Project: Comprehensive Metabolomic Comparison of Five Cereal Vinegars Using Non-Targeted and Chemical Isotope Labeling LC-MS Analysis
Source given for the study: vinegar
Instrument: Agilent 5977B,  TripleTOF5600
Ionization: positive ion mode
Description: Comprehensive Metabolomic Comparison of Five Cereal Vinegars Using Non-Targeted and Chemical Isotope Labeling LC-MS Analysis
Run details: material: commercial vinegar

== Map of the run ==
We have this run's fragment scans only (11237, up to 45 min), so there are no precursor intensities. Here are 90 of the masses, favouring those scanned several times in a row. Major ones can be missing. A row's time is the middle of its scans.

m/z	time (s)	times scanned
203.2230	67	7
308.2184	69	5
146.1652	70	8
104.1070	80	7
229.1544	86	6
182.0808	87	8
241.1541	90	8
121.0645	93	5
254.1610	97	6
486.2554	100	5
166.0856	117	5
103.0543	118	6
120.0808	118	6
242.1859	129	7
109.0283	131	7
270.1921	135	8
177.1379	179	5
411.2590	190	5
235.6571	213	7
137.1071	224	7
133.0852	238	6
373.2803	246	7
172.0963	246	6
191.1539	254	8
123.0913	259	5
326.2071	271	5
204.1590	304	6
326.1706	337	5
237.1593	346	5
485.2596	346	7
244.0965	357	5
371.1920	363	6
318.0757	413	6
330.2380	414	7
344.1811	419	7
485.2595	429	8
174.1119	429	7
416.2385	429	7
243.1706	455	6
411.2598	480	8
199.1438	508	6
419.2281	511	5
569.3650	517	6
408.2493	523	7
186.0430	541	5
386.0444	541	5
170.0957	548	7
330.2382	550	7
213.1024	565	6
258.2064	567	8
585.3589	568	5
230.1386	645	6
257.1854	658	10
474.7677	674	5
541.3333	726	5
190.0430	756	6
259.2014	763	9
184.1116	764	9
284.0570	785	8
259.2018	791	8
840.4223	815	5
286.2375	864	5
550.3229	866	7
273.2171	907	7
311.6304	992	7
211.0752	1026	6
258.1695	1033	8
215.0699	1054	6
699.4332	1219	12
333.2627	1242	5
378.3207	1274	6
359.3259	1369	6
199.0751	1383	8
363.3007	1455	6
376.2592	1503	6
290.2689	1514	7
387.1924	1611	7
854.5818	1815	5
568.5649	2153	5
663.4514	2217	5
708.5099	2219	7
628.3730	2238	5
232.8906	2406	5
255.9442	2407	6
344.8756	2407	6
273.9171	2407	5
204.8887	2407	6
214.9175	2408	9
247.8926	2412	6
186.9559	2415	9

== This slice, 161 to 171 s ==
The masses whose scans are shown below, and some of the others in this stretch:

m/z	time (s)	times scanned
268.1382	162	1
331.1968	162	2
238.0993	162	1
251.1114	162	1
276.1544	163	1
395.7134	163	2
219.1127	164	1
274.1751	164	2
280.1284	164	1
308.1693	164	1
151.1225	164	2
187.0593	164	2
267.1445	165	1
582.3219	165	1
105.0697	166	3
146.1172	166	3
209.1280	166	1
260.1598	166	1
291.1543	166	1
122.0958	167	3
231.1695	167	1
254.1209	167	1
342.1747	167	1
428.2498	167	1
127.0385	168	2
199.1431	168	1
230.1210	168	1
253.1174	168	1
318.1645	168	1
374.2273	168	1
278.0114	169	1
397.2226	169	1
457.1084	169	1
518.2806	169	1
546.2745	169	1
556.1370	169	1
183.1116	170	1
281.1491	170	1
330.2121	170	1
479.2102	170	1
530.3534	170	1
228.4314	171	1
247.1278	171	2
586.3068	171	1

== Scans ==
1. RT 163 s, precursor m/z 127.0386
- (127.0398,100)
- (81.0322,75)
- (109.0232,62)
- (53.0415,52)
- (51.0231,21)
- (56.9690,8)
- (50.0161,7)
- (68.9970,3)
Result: The ion is C6H7O3+. May be an in-source fragment.

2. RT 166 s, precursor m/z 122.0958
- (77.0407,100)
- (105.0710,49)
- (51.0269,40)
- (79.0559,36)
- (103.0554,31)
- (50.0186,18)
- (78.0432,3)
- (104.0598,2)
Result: Ion formula probably C8H12N+. This ion alone may not settle the call. Some main peaks are unassigned, so the spectrum may be mixed.

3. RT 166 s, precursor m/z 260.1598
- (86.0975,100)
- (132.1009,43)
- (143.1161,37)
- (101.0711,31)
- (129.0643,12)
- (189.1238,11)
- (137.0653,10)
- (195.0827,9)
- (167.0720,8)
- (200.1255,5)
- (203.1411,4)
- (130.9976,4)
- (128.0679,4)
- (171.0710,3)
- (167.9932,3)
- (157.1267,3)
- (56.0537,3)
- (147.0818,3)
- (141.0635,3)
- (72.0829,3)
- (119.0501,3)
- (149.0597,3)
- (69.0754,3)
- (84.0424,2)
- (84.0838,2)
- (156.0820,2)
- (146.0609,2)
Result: By mass alone: 101.0711 C4H9N2O+, 86.0975 C5H12N+. Often a marker: 86.0975 (leucine or isoleucine immonium); isomers are possible.

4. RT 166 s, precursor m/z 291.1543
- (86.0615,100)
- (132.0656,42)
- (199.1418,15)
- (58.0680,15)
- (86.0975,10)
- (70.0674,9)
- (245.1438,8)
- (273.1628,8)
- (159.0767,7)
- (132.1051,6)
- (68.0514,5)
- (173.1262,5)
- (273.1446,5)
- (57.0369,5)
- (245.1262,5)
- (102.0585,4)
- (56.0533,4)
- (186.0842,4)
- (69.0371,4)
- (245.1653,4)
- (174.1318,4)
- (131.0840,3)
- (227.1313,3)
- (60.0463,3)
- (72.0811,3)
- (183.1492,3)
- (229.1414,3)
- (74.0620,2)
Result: By mass alone: 132.0656 C5H10NO3+, 86.0975 C5H12N+.

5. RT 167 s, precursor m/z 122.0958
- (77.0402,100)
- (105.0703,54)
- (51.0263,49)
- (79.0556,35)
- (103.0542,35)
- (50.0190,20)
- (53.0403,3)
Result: Ion formula probably C8H12N+. This ion alone may not settle the call. Some main peaks are unassigned, so the spectrum may be mixed.

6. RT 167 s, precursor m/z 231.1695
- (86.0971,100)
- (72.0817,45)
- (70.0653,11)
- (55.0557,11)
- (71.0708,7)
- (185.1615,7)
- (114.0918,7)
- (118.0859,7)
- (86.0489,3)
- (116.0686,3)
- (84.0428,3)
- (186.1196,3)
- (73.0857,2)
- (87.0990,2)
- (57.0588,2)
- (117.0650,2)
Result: [M+H]+ of C11H22N2O3; a weak lead is H-Ile-Val-OH, CCC(C)C(N)C(=O)NC(C(=O)O)C(C)C or something close to it. (p = 0.55).
Peak formulas, by exact mass:
- 70.0653 C4H8N+ (C7H15NO3 lost)
- 72.0817 C4H10N+ (C7H13NO3 lost)
- 86.0971 C5H12N+ (C6H11NO3 lost)
- 114.0918 C6H12NO+ (C5H11NO2 lost)
- 118.0859 C5H12NO2+ (C6H11NO lost)
Possible structures for C11H22N2O3 [M+H]+ (probability):
- H-Ile-Val-OH, CCC(C)C(N)C(=O)NC(C(=O)O)C(C)C (0.50)
- Leucylvaline, CC(C)CC(N)C(=O)NC(C(=O)O)C(C)C (0.06)
- something else (0.44)

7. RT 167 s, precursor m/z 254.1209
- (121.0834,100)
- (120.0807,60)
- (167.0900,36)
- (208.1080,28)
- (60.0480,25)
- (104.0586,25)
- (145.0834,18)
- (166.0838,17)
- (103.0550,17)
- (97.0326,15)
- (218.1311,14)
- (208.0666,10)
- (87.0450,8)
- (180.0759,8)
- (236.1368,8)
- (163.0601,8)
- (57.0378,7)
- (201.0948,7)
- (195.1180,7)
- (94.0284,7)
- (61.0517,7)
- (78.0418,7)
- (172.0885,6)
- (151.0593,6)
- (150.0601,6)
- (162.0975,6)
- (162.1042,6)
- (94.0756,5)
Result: By mass alone: 120.0807 C8H10N+, 103.0550 C8H7+, 87.0450 C4H7O2+. Often a marker: 120.0807 (phenylalanine immonium); isomers are possible.

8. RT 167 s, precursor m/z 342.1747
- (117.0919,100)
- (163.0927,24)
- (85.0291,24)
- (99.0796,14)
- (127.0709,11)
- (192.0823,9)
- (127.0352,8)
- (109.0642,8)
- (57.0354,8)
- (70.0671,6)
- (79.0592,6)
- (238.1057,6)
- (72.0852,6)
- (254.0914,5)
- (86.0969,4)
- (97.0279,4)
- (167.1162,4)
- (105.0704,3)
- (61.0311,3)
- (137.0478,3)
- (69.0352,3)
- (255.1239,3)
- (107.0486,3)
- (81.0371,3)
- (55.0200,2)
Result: C13H28NO9+; most likely C13H24O9 as [M+NH4]+. No structure assigned. (p = 0.94).
Peak formulas, by exact mass:
- 85.0291 C4H5O2+
- 97.0279 C5H5O2+
- 99.0796 C6H11O+
- 109.0642 C7H9O+
- 117.0919 C6H13O2+

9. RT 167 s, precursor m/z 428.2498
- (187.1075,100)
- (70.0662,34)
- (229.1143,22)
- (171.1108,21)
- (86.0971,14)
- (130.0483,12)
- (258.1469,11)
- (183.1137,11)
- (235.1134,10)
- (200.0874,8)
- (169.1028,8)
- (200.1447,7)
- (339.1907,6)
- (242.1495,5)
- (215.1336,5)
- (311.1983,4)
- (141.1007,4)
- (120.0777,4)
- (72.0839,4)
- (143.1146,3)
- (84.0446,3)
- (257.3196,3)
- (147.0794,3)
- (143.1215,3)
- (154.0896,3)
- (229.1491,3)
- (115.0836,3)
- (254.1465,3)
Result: Ion formula probably C19H34N5O6+. This spectrum alone may not be enough to confirm it. (p = 0.57).
Peak formulas, by exact mass:
- 70.0662 C4H8N+
- 86.0971 C5H12N+
- 183.1137 C9H15N2O2+
- 187.1075 C8H15N2O3+
- 200.0874 C4H14N3O6+
- 200.1447 C14H18N+
- 229.1143 C5H17N4O6+ (C14H17N lost)
- 242.1495 C11H20N3O3+ (C8H14N2O3 lost)
- 311.1983 C16H27N2O4+ (C3H7N3O2 lost)
Possible structures for C19H33N5O6 [M+H]+ (probability):
- CC(C)C(NC(=O)CN)C(=O)NCC(=O)NC(C(=O)N1CCCC1C(=O)O)C(C)C (0.32)
- something else (0.68)

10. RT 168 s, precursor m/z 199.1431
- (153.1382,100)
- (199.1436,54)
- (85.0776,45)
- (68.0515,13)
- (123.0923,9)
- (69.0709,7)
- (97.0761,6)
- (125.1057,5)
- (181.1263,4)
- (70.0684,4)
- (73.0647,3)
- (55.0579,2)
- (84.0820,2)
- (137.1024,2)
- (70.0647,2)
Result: Ion formula probably C10H19N2O2+. A better scan would help confirm this. (p = 0.73).
Peak formulas, by exact mass:
- 69.0709 C5H9+ (C5H10N2O2 lost)
- 97.0761 C5H9N2+ (C5H10O2 lost)
- 123.0923 C7H11N2+ (C3H8O2 lost)
- 153.1382 C9H17N2+ (CH2O2 lost)
- 199.1436 C10H19N2O2+ precursor

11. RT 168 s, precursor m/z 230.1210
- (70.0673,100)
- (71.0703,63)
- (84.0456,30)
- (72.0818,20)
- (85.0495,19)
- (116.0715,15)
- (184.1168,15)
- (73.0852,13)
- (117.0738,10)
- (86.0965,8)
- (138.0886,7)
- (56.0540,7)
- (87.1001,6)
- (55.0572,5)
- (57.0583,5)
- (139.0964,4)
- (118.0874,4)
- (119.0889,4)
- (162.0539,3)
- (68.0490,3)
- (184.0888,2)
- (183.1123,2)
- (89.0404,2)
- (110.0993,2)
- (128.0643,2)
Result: The ion is C10H17N2O4+. The selected precursor is its M+1 isotope peak.

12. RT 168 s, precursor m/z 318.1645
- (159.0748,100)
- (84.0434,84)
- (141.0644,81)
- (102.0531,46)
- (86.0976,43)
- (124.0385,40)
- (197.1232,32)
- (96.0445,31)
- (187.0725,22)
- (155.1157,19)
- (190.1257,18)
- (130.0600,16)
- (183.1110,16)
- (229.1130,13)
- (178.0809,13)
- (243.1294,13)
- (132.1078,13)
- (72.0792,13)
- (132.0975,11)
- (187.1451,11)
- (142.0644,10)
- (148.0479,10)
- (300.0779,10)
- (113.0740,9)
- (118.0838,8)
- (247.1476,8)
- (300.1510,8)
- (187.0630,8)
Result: The ion is C13H24N3O6+. A better scan would help confirm this.

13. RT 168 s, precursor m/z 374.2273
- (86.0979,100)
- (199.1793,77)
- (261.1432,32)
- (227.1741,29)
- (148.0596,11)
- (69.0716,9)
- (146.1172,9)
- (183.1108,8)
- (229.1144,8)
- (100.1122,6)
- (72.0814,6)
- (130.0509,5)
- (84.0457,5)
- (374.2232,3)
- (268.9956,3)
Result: By mass alone: 100.1122 C6H14N+, 72.0814 C4H10N+.

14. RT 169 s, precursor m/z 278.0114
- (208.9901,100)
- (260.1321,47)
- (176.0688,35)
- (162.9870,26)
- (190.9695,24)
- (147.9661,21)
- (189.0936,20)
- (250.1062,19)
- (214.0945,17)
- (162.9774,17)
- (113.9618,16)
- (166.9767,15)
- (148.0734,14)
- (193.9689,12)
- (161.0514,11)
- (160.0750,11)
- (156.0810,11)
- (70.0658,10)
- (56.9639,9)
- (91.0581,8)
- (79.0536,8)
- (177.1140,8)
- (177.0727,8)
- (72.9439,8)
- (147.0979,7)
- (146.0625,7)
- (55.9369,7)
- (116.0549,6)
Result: By mass alone: 70.0658 C4H8N+.

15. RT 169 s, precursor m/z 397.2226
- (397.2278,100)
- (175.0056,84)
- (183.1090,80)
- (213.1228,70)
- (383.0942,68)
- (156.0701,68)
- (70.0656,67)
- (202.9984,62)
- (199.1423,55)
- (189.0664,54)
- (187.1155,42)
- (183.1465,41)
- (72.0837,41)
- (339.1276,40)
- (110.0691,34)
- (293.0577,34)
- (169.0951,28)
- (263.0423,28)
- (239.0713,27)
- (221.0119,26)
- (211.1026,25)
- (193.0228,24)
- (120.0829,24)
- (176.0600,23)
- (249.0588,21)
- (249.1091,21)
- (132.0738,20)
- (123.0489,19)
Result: By mass alone: 70.0656 C4H8N+. Often a marker: 70.0656 (proline immonium); isomers are possible.

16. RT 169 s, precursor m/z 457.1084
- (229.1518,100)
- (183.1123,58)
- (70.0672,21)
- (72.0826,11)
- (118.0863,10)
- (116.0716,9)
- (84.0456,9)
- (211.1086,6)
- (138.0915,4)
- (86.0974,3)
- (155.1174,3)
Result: By mass alone: 118.0863 C5H12NO2+, 116.0716 C5H10NO2+, 84.0456 C4H6NO+.

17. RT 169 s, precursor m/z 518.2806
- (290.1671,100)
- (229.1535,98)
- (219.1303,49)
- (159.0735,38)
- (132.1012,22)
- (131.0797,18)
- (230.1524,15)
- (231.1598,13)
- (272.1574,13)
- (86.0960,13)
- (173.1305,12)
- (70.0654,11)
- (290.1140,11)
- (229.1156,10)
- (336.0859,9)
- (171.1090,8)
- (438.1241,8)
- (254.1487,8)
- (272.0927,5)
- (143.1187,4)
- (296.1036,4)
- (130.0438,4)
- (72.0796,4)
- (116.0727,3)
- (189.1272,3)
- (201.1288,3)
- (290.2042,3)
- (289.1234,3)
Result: Ion formula probably C22H40N5O9+. (p = 0.57).
Peak formulas, by exact mass:
- 70.0654 C4H8N+
- 86.0960 C5H12N+
- 229.1156 C5H17N4O6+
- 254.1487 C12H20N3O3+
- 272.1574 C7H22N5O6+

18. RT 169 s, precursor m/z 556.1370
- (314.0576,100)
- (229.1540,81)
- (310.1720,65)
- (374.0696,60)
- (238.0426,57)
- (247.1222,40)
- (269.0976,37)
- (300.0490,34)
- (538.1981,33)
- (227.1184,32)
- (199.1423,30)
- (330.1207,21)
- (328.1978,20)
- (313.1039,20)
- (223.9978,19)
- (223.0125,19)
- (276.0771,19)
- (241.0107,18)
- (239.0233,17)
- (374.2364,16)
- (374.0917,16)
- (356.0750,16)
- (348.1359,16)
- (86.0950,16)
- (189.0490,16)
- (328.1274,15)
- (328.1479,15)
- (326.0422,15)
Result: No confident match or formula.

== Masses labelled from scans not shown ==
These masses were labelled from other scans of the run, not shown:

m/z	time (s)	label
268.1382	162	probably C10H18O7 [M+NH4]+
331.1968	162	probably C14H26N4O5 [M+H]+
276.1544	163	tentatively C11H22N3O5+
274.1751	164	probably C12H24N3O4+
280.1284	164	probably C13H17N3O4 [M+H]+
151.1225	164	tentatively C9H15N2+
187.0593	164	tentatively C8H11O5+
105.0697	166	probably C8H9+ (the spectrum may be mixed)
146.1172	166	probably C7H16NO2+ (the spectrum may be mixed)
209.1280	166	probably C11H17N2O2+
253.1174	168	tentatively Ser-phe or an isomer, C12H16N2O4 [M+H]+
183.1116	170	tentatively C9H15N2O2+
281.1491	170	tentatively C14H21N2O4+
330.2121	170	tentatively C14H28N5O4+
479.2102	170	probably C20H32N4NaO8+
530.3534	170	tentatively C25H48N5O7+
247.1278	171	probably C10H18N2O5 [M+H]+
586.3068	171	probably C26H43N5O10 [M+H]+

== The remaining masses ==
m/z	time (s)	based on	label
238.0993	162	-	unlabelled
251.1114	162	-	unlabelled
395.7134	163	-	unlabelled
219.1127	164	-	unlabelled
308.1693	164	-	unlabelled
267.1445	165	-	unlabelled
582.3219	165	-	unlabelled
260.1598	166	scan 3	unlabelled
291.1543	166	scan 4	unlabelled
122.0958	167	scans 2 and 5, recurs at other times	tentatively C8H12N+ (the spectrum may be mixed) (perhaps background, or a peak's tail)
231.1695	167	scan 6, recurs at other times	tentatively H-Ile-Val-OH or an isomer, C11H22N2O3 [M+H]+ (perhaps background, or a peak's tail)
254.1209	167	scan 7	unlabelled
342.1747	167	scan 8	probably C13H24O9 [M+NH4]+
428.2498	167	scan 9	tentatively C19H34N5O6+
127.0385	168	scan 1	probably C6H7O3+
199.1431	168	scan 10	tentatively C10H19N2O2+
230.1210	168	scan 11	perhaps an isotope peak of C10H17N2O4+
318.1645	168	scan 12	probably C13H24N3O6+
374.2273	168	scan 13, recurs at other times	unlabelled (perhaps background, or a peak's tail)
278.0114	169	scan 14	unlabelled
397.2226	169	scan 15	unlabelled
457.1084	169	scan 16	unlabelled
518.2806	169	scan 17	tentatively C22H40N5O9+
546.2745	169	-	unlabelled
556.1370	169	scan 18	unlabelled
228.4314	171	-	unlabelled